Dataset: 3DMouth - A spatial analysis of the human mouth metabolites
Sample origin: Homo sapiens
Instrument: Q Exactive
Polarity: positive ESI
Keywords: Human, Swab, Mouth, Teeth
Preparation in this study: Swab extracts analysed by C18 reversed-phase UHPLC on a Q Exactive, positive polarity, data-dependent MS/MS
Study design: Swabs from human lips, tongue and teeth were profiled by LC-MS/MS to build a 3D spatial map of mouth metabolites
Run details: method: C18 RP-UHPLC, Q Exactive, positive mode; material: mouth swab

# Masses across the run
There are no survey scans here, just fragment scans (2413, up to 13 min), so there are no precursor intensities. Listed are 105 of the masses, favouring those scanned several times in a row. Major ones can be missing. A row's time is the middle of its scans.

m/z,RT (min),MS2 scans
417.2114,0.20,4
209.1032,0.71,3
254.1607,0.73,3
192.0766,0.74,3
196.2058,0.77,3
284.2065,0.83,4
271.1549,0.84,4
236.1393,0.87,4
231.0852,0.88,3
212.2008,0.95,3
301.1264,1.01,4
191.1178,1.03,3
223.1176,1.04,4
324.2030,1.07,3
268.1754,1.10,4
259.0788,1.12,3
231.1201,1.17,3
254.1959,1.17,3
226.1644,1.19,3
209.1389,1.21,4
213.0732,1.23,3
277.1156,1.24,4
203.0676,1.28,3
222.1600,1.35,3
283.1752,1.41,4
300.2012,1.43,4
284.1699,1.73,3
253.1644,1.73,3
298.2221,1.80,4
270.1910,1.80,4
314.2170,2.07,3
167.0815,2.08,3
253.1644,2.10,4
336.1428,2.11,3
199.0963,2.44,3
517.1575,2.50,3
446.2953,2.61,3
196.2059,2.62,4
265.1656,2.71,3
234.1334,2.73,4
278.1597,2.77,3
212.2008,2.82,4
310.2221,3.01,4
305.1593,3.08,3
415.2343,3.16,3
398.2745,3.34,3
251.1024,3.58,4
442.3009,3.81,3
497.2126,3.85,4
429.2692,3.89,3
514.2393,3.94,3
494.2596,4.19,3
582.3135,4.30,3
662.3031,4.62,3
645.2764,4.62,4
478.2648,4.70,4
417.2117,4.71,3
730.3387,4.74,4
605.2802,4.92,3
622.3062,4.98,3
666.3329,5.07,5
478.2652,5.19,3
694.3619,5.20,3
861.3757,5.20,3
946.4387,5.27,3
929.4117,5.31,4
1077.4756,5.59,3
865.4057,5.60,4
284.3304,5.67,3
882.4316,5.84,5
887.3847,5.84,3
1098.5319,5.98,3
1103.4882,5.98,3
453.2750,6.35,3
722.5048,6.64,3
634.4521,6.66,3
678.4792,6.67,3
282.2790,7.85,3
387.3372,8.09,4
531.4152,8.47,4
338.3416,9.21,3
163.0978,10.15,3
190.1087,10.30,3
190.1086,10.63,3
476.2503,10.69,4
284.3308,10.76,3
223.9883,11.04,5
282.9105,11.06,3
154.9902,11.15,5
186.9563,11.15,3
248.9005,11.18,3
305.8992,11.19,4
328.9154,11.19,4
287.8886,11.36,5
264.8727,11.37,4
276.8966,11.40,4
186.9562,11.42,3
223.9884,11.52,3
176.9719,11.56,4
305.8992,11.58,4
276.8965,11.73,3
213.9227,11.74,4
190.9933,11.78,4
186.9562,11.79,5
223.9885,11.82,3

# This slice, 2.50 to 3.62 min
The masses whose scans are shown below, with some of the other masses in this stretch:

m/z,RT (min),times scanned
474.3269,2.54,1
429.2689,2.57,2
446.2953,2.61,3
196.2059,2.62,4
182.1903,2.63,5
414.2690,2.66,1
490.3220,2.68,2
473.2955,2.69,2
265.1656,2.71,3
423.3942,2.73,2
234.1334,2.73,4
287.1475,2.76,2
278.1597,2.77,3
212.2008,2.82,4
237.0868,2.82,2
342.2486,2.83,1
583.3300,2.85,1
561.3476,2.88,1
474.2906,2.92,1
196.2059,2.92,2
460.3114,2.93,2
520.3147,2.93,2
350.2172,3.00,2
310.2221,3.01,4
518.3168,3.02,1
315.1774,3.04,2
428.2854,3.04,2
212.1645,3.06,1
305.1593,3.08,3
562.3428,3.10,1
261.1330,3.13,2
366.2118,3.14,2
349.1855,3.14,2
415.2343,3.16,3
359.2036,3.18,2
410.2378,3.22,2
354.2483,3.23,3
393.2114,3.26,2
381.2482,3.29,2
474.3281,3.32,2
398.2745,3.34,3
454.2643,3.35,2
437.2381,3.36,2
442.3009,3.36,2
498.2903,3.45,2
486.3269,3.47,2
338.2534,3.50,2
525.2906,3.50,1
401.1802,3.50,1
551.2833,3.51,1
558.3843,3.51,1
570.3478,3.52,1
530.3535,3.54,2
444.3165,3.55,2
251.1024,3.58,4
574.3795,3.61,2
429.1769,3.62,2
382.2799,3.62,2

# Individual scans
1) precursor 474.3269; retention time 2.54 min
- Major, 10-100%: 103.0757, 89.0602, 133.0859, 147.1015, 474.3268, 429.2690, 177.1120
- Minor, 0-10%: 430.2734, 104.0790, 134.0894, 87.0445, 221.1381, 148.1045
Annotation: Likely formula C21H44O10 ([M+NH4]+, ion C21H48NO10+). Estimated probability 0.93. Likely class: Organooxygen compounds.
Assigned peaks:
  474.3268: C21H48NO10+ (precursor)
  147.1015: C7H15O3+
  103.0757: C5H11O2+
  89.0602: C4H9O2+
  87.0445: C4H7O2+

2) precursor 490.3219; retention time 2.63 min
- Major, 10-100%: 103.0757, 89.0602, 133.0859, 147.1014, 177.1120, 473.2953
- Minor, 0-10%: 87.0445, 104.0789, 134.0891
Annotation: [M+NH4]+ of C21H44O11, probably COCCOCCOCCOCCOCCOCCOCCOCCOCCOCCO. Estimated probability 0.75. Likely class: Organooxygen compounds.
Possible structures for C21H44O11 [M+NH4]+ (probability):
  COCCOCCOCCOCCOCCOCCOCCOCCOCCOCCO, p=0.75
  none of these, p=0.25
Assigned peaks:
  147.1014: C7H15O3+ (piece *CCOCCOCCOC)
  103.0757: C5H11O2+ (piece *CCOCCOC)
  89.0602: C4H9O2+
  87.0445: C4H7O2+

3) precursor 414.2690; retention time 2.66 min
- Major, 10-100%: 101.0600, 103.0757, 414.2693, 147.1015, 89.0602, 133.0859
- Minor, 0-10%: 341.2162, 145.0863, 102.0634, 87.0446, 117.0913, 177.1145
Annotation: Likely formula C18H36O9 ([M+NH4]+, ion C18H40NO9+). Estimated probability 0.93.
Possible structures for C18H36O9 [M+NH4]+ (probability):
  CCOC(=O)CCOCCOCCOCCOCCOCCOCCOC, p=0.38
  COCCOCCOCCOCCOCCOCCOCCOCCC=O, p=0.15
  COCCOCCOCCOCCOCCOCCOCCCC(=O)OC (in silico), p=0.04
  none of these, p=0.43
Assigned peaks:
  414.2693: C18H40NO9+ (precursor)
  147.1015: C7H15O3+
  145.0863: C7H13O3+
  117.0913: C6H13O2+
  103.0757: C5H11O2+
  101.0600: C5H9O2+
  89.0602: C4H9O2+
  87.0446: C4H7O2+

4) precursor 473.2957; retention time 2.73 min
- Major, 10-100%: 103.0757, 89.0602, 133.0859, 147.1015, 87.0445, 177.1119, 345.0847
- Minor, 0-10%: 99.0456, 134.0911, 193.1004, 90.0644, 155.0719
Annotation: Elutes with scan 2, and the two masses fit one molecule, C21H44O11, as [M+NH4]+ there and [M+H]+ here. That would make the ion C21H45O11+.
Assigned peaks:
  147.1015: C7H15O3+
  103.0757: C5H11O2+
  89.0602: C4H9O2+
  87.0445: C4H7O2+

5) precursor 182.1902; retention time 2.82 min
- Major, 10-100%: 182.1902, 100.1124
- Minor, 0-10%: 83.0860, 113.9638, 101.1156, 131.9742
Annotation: The ion is C12H24N+. Estimated probability 1.00. Likely class: Organonitrogen compounds.
Assigned peaks:
  182.1902: C12H24N+ (precursor)
  100.1124: C6H14N+ (C6H10 lost)
  83.0860: C6H11+ (C6H13N lost)

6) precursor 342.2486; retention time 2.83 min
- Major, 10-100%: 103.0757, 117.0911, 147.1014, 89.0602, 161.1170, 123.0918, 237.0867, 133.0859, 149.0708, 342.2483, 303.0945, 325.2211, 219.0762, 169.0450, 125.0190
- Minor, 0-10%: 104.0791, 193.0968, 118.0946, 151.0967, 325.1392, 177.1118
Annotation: Likely formula C15H32O7 ([M+NH4]+, ion C15H36NO7+). Estimated probability 1.00. Likely class: Organooxygen compounds.
Possible structures for C15H32O7 [M+NH4]+ (probability):
  CCOCCOCCOCCOCCOCCOCCOC, p=0.28
  none of these, p=0.72
Assigned peaks:
  342.2483: C15H36NO7+ (precursor)
  161.1170: C8H17O3+
  151.0967: C6H15O4+
  147.1014: C7H15O3+
  117.0911: C6H13O2+
  103.0757: C5H11O2+
  89.0602: C4H9O2+

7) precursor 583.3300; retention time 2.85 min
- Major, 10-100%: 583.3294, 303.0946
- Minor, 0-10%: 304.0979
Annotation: Tentatively COCCOCCOCCOCCOCCOCCOCCOCCOCCOCCOCCOCCO (C25H52O13, [M+Na]+). Estimated probability 0.63. Likely class: Organooxygen compounds. This ion alone may not settle the call.
Assigned peaks:
  583.3294: C25H52NaO13+ (precursor)
  303.0946: C9H19O11+

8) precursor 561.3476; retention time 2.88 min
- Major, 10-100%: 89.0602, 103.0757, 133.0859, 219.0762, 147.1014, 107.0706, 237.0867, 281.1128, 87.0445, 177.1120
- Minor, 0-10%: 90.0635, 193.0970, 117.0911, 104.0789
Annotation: Appears at about the same time as scan 7, and together they fit one molecule, C25H52O13, as [M+Na]+ there and [M+H]+ here. The ion is then C25H53O13+.
Assigned peaks:
  147.1014: C7H15O3+
  117.0911: C6H13O2+
  107.0706: C4H11O3+
  103.0757: C5H11O2+
  89.0602: C4H9O2+
  87.0445: C4H7O2+

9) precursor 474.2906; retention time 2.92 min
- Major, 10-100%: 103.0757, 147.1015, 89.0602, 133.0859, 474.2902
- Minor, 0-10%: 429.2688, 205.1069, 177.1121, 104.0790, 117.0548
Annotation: Likely formula C20H40O11 ([M+NH4]+, ion C20H44NO11+). Estimated probability 0.95.
Possible structures for C20H40O11 [M+NH4]+ (probability):
  COCCOCCOCCOCCOCCOCCOCCOCCOCCOC=O, p=0.38
  COCCOCCOCCOCCOCCOCCOCCOCCOCCC(=O)O, p=0.30
  none of these, p=0.32
Assigned peaks:
  474.2902: C20H44NO11+ (precursor)
  177.1121: C8H17O4+
  147.1015: C7H15O3+
  117.0548: C5H9O3+
  103.0757: C5H11O2+
  89.0602: C4H9O2+

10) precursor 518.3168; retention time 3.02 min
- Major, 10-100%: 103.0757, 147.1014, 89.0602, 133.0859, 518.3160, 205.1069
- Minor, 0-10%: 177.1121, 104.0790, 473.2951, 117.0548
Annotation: Likely formula C22H44O12 ([M+NH4]+, ion C22H48NO12+). Estimated probability 0.95. Likely class: Carboxylic acids and derivatives.
Possible structures for C22H44O12 [M+NH4]+ (probability):
  COCCOCCOCCOCCOCCOCCOCCOCCOCCOCCC(=O)O, p=0.22
  COCCOCCOCCOCCOCCOCCOCCOCCOCCOCCOC=O (in silico), p=0.12
  COCCOCCOCCOCCOCCOCCOCCOCCOCCOCC(=O)OC, p=0.05
  none of these, p=0.61
Assigned peaks:
  518.3160: C22H48NO12+ (precursor)
  177.1121: C8H17O4+
  147.1014: C7H15O3+
  117.0548: C5H9O3+
  103.0757: C5H11O2+
  89.0602: C4H9O2+

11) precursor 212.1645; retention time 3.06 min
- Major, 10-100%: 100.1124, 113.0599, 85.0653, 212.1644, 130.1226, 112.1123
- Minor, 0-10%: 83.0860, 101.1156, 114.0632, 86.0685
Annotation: The ion is C12H22NO2+. Estimated probability 0.99.
Possible structures for C12H21NO2 [M+H]+ (probability):
  CC(=O)CCCC(=O)NC1CCCCC1 (in silico), p=0.17
  none of these, p=0.83
Assigned peaks:
  212.1644: C12H22NO2+ (precursor)
  130.1226: C7H16NO+ (C5H6O lost)
  113.0599: C6H9O2+ (C6H13N lost)
  112.1123: C7H14N+
  100.1124: C6H14N+
  85.0653: C5H9O+
  83.0860: C6H11+

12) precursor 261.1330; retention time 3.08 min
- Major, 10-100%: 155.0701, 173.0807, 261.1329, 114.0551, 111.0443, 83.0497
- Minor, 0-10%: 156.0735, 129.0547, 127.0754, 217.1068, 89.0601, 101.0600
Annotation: The ion is C12H21O6+. Possibly formed in the source. Estimated probability 0.96.
Assigned peaks:
  261.1329: C12H21O6+ (precursor)
  173.0807: C8H13O4+ (C4H8O2 lost)
  129.0547: C6H9O3+
  127.0754: C7H11O2+
  111.0443: C6H7O2+
  101.0600: C5H9O2+
  89.0601: C4H9O2+
  83.0497: C5H7O+

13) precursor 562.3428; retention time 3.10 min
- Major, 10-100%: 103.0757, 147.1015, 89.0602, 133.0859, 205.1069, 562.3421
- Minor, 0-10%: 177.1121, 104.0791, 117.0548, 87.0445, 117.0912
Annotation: Likely formula C24H48O13 ([M+NH4]+, ion C24H52NO13+). Estimated probability 0.92. Likely class: Carboxylic acids and derivatives.
Possible structures for C24H48O13 [M+NH4]+ (probability):
  COCCOCCOCCOCCOCCOCCOCCOCCOCCOCCOCCC(=O)O, p=0.16
  COCCOCCOCCOCCOCCOCCOCCOCCOCCOCCOCC(=O)OC, p=0.15
  COCCOCCOCCOCCOCCOCCOCCOCCOCCOCCOCCOC=O (in silico), p=0.13
  none of these, p=0.56
Assigned peaks:
  562.3421: C24H52NO13+ (precursor)
  177.1121: C8H17O4+
  147.1015: C7H15O3+
  117.0912: C6H13O2+
  117.0548: C5H9O3+
  103.0757: C5H11O2+
  89.0602: C4H9O2+
  87.0445: C4H7O2+

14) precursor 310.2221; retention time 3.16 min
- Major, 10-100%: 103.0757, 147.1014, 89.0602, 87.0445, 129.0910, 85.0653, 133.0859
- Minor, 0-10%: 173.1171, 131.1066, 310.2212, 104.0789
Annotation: Likely formula C14H28O6 ([M+NH4]+, ion C14H32NO6+). Estimated probability 0.98. Likely class: Organooxygen compounds.
Possible structures for C14H28O6 [M+NH4]+ (probability):
  C=CCOCCOCCOCCOCCOCCOC, p=0.44
  none of these, p=0.56
Assigned peaks:
  310.2212: C14H32NO6+ (precursor)
  147.1014: C7H15O3+
  131.1066: C7H15O2+
  129.0910: C7H13O2+
  103.0757: C5H11O2+
  89.0602: C4H9O2+
  87.0445: C4H7O2+
  85.0653: C5H9O+

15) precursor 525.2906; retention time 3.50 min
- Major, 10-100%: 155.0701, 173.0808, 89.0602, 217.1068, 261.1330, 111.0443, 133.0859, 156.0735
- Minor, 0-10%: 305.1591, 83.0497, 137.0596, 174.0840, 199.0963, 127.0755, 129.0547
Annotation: Ion formula probably C24H45O12+. This ion alone may not settle the call. Estimated probability 0.75.
Assigned peaks:
  173.0808: C8H13O4+
  137.0596: C8H9O2+
  129.0547: C6H9O3+
  127.0755: C7H11O2+
  111.0443: C6H7O2+
  89.0602: C4H9O2+
  83.0497: C5H7O+

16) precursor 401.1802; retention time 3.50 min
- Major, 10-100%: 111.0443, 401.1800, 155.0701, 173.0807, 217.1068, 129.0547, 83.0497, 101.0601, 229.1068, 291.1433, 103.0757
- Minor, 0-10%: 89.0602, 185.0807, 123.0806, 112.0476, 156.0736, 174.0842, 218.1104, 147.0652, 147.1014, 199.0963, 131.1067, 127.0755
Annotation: Probably not a sample metabolite as such: magnesium adduct ion, MgC13H33N2O8S+. Estimated probability 0.63.

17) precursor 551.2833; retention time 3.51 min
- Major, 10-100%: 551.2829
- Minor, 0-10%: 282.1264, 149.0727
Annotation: Ion formula probably C24H48KO11+. This ion alone may not settle the call.

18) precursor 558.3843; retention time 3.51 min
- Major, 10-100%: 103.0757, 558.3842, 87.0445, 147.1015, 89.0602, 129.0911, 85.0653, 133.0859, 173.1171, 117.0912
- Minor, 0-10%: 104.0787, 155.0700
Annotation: Likely formula C26H52O11 ([M+NH4]+, ion C26H56NO11+). Estimated probability 0.83.
Possible structures (probability):
  COCCOCCOCCOCCOCCOCCOCCOCCOCCCCC(=O)OC(C)(C)C as [M+NH4]+ (in silico), p=0.08
  CCCNCCOCCOCCOCCOCCOCCOCCOCCOCCOCCOCCOC as [M+H]+, p=0.07
  COCCOCCOCCOCCOCCOCCOCCOCCOC(C)C(=O)OC(C)CC(C)C as [M+NH4]+, p=0.03
  none of these, p=0.82
Assigned peaks:
  558.3842: C26H56NO11+ (precursor)
  173.1171: C9H17O3+
  147.1015: C7H15O3+
  129.0911: C7H13O2+
  117.0912: C6H13O2+
  103.0757: C5H11O2+
  89.0602: C4H9O2+
  87.0445: C4H7O2+
  85.0653: C5H9O+

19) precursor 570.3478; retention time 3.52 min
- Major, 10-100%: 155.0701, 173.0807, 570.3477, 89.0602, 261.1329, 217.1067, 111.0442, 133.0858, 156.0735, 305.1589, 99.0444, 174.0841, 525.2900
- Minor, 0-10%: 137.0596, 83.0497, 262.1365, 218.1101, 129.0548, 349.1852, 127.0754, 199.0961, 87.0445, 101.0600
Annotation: Losses from the precursor: C2H7N to 525.2900. Small ions: 89.0602 C4H9O2+, 83.0497 C5H7O+. Possible markers: 89.0602 (polyethylene glycol unit).

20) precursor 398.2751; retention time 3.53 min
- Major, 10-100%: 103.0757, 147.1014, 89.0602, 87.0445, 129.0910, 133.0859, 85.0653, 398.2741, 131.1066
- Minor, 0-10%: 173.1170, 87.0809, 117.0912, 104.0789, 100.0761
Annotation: Tentatively C=CCOCCOCCOCCOCCOCCOCCOCCOC (C18H36O8, [M+NH4]+). Estimated probability 0.69.
Possible structures for C18H36O8 [M+NH4]+ (probability):
  C=CCOCCOCCOCCOCCOCCOCCOCCOC, p=0.69
  none of these, p=0.31
Assigned peaks:
  398.2741: C18H40NO8+ (precursor)
  147.1014: C7H15O3+
  131.1066: C7H15O2+
  129.0910: C7H13O2+
  117.0912: C6H13O2+
  103.0757: C5H11O2+
  89.0602: C4H9O2+
  87.0809: C5H11O+
  87.0445: C4H7O2+
  85.0653: C5H9O+

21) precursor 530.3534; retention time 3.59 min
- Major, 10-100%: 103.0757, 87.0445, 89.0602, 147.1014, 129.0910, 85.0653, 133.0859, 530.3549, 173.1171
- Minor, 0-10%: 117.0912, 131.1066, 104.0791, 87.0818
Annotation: Tentatively C=CCOCCOCCOCCOCCOCCOCCOCCOCCOCCOCCOC (C24H48O11, [M+NH4]+). Estimated probability 0.53. Likely class: Organooxygen compounds.
Possible structures for C24H48O11 [M+NH4]+ (probability):
  C=CCOCCOCCOCCOCCOCCOCCOCCOCCOCCOCCOC, p=0.53
  C=COCCCOCCOCCOCCOCCOCCOCCOCCOCCOCCOC, p=0.03
  none of these, p=0.44
Assigned peaks:
  530.3549: C24H52NO11+ (precursor)
  147.1014: C7H15O3+
  131.1066: C7H15O2+
  129.0910: C7H13O2+
  117.0912: C6H13O2+
  103.0757: C5H11O2+
  89.0602: C4H9O2+
  87.0818: C5H11O+
  87.0445: C4H7O2+
  85.0653: C5H9O+

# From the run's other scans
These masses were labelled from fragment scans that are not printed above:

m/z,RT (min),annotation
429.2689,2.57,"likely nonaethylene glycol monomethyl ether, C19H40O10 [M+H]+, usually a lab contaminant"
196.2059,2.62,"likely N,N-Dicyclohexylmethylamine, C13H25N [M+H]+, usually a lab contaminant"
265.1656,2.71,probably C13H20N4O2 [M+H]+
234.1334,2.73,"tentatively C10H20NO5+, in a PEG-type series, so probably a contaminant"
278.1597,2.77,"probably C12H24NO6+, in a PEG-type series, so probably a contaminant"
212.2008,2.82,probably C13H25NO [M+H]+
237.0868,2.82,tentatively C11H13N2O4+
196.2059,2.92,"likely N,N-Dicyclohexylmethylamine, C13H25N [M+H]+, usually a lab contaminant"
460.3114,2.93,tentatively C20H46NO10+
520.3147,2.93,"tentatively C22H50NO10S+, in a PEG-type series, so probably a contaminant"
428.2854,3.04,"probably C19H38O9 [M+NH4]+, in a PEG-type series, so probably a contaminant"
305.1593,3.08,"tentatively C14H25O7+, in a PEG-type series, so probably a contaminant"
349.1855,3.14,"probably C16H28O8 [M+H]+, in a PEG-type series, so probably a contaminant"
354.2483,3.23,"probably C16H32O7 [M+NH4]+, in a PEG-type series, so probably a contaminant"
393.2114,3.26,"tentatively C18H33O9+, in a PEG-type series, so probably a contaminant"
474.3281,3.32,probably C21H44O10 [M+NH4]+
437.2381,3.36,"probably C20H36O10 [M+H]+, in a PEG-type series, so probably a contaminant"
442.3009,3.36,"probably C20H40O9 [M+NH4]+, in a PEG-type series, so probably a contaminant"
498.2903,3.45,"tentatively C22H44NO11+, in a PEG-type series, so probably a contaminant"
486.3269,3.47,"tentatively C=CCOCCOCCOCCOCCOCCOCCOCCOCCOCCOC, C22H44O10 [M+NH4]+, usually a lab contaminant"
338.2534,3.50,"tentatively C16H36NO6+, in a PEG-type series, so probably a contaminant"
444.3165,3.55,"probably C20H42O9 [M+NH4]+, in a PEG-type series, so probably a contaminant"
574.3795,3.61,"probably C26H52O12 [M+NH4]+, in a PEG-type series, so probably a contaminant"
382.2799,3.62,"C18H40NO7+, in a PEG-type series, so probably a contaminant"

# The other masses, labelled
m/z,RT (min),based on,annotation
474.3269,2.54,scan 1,"probably C21H44O10 [M+NH4]+, in a PEG-type series, so probably a contaminant"
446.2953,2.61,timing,"probably [M+NH4]+ of the molecule that gives 429.2689 (likely nonaethylene glycol monomethyl ether), usually a lab contaminant"
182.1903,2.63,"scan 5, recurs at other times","C12H24N+ (perhaps background, or a peak's tail)"
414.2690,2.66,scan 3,probably C18H36O9 [M+NH4]+
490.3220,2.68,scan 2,"likely COCCOCCOCCOCCOCCOCCOCCOCCOCCOCCO, C21H44O11 [M+NH4]+, usually a lab contaminant"
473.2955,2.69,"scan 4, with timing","probably [M+H]+ of the molecule that gives 490.3220 (likely COCCOCCOCCOCCOCCOCCOCCOCCOCCOCCO), usually a lab contaminant"
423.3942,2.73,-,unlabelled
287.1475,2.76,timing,probably [M+Na]+ of the molecule that gives 265.1656 (C13H20N4O2)
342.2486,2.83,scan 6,probably C15H32O7 [M+NH4]+
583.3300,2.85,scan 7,"tentatively COCCOCCOCCOCCOCCOCCOCCOCCOCCOCCOCCOCCO, C25H52O13 [M+Na]+, usually a lab contaminant"
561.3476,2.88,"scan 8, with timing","probably [M+H]+ of the molecule that gives 583.3300 (tentatively COCCOCCOCCOCCOCCOCCOCCOCCOCCOCCOCCOCCO), usually a lab contaminant"
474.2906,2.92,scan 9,"probably C20H40O11 [M+NH4]+, in a PEG-type series, so probably a contaminant"
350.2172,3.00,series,"probably an ethoxylated polymer, in a series 44.026 Da apart in neutral mass"
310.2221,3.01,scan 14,"probably C14H28O6 [M+NH4]+, in a PEG-type series, so probably a contaminant"
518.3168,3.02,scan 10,"probably C22H44O12 [M+NH4]+, in a PEG-type series, so probably a contaminant"
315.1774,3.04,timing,"probably [M+Na]+ of the molecule that gives 310.2221 (C14H28O6), in a PEG-type series, so probably a contaminant"
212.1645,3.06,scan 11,C12H22NO2+
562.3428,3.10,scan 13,"probably C24H48O13 [M+NH4]+, in a PEG-type series, so probably a contaminant"
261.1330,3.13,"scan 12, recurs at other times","probably C12H21O6+ (perhaps background, or a peak's tail)"
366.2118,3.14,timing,"probably [M+NH4]+ of the molecule that gives 349.1855 (C16H28O8), in a PEG-type series, so probably a contaminant"
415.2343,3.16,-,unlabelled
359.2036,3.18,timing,"probably [M+Na]+ of the molecule that gives 354.2483 (C16H32O7), in a PEG-type series, so probably a contaminant"
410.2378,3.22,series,"probably an ethoxylated polymer, in a series 44.026 Da apart in neutral mass"
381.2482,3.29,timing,"probably [M+H]+ of the molecule that gives 398.2745 (tentatively C=CCOCCOCCOCCOCCOCCOCCOCCOC), usually a lab contaminant"
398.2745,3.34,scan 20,"tentatively C=CCOCCOCCOCCOCCOCCOCCOCCOC, C18H36O8 [M+NH4]+, usually a lab contaminant"
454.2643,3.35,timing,"probably [M+NH4]+ of the molecule that gives 437.2381 (C20H36O10), in a PEG-type series, so probably a contaminant"
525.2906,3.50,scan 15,"tentatively C24H45O12+, in a PEG-type series, so probably a contaminant"
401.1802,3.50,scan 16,probably a magnesium adduct ion
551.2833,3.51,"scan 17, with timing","probably [M+K]+ of the molecule that gives 530.3535 (tentatively C=CCOCCOCCOCCOCCOCCOCCOCCOCCOCCOCCOC), usually a lab contaminant"
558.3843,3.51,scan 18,"probably C26H52O11 [M+NH4]+, in a PEG-type series, so probably a contaminant"
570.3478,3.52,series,"probably an ethoxylated polymer, in a series 44.026 Da apart in neutral mass"
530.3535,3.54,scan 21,"tentatively C=CCOCCOCCOCCOCCOCCOCCOCCOCCOCCOCCOC, C24H48O11 [M+NH4]+, usually a lab contaminant"
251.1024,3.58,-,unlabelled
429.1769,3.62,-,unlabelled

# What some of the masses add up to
- At 2.57 min, 2 masses probably come from one molecule, likely nonaethylene glycol monomethyl ether (C19H40O10), usually a lab contaminant: 429.2689 [M+H]+ and 446.2953 [M+NH4]+.
- At 2.68 min, 2 masses probably come from one molecule, likely COCCOCCOCCOCCOCCOCCOCCOCCOCCOCCO (C21H44O11), usually a lab contaminant: 490.3220 [M+NH4]+ and 473.2955 [M+H]+.
- At 2.71 min, 2 masses probably come from one molecule, C13H20N4O2: 265.1656 [M+H]+ and 287.1475 [M+Na]+.
- At 2.85 min, 2 masses probably come from one molecule, tentatively COCCOCCOCCOCCOCCOCCOCCOCCOCCOCCOCCOCCO (C25H52O13), usually a lab contaminant: 583.3300 [M+Na]+ and 561.3476 [M+H]+.
- At 3.01 min, 2 masses probably come from one molecule, C14H28O6, in a PEG-type series, so probably a contaminant: 310.2221 [M+NH4]+ and 315.1774 [M+Na]+.
- At 3.14 min, 2 masses probably come from one molecule, C16H28O8, in a PEG-type series, so probably a contaminant: 349.1855 [M+H]+ and 366.2118 [M+NH4]+.
- At 3.23 min, 2 masses probably come from one molecule, C16H32O7, in a PEG-type series, so probably a contaminant: 354.2483 [M+NH4]+ and 359.2036 [M+Na]+.
- At 3.34 min, 2 masses probably come from one molecule, tentatively C=CCOCCOCCOCCOCCOCCOCCOCCOC (C18H36O8), usually a lab contaminant: 398.2745 [M+NH4]+ and 381.2482 [M+H]+.
- At 3.36 min, 2 masses probably come from one molecule, C20H36O10, in a PEG-type series, so probably a contaminant: 437.2381 [M+H]+ and 454.2643 [M+NH4]+.
- At 3.54 min, 2 masses probably come from one molecule, tentatively C=CCOCCOCCOCCOCCOCCOCCOCCOCCOCCOCCOC (C24H48O11), usually a lab contaminant: 530.3535 [M+NH4]+ and 551.2833 [M+K]+.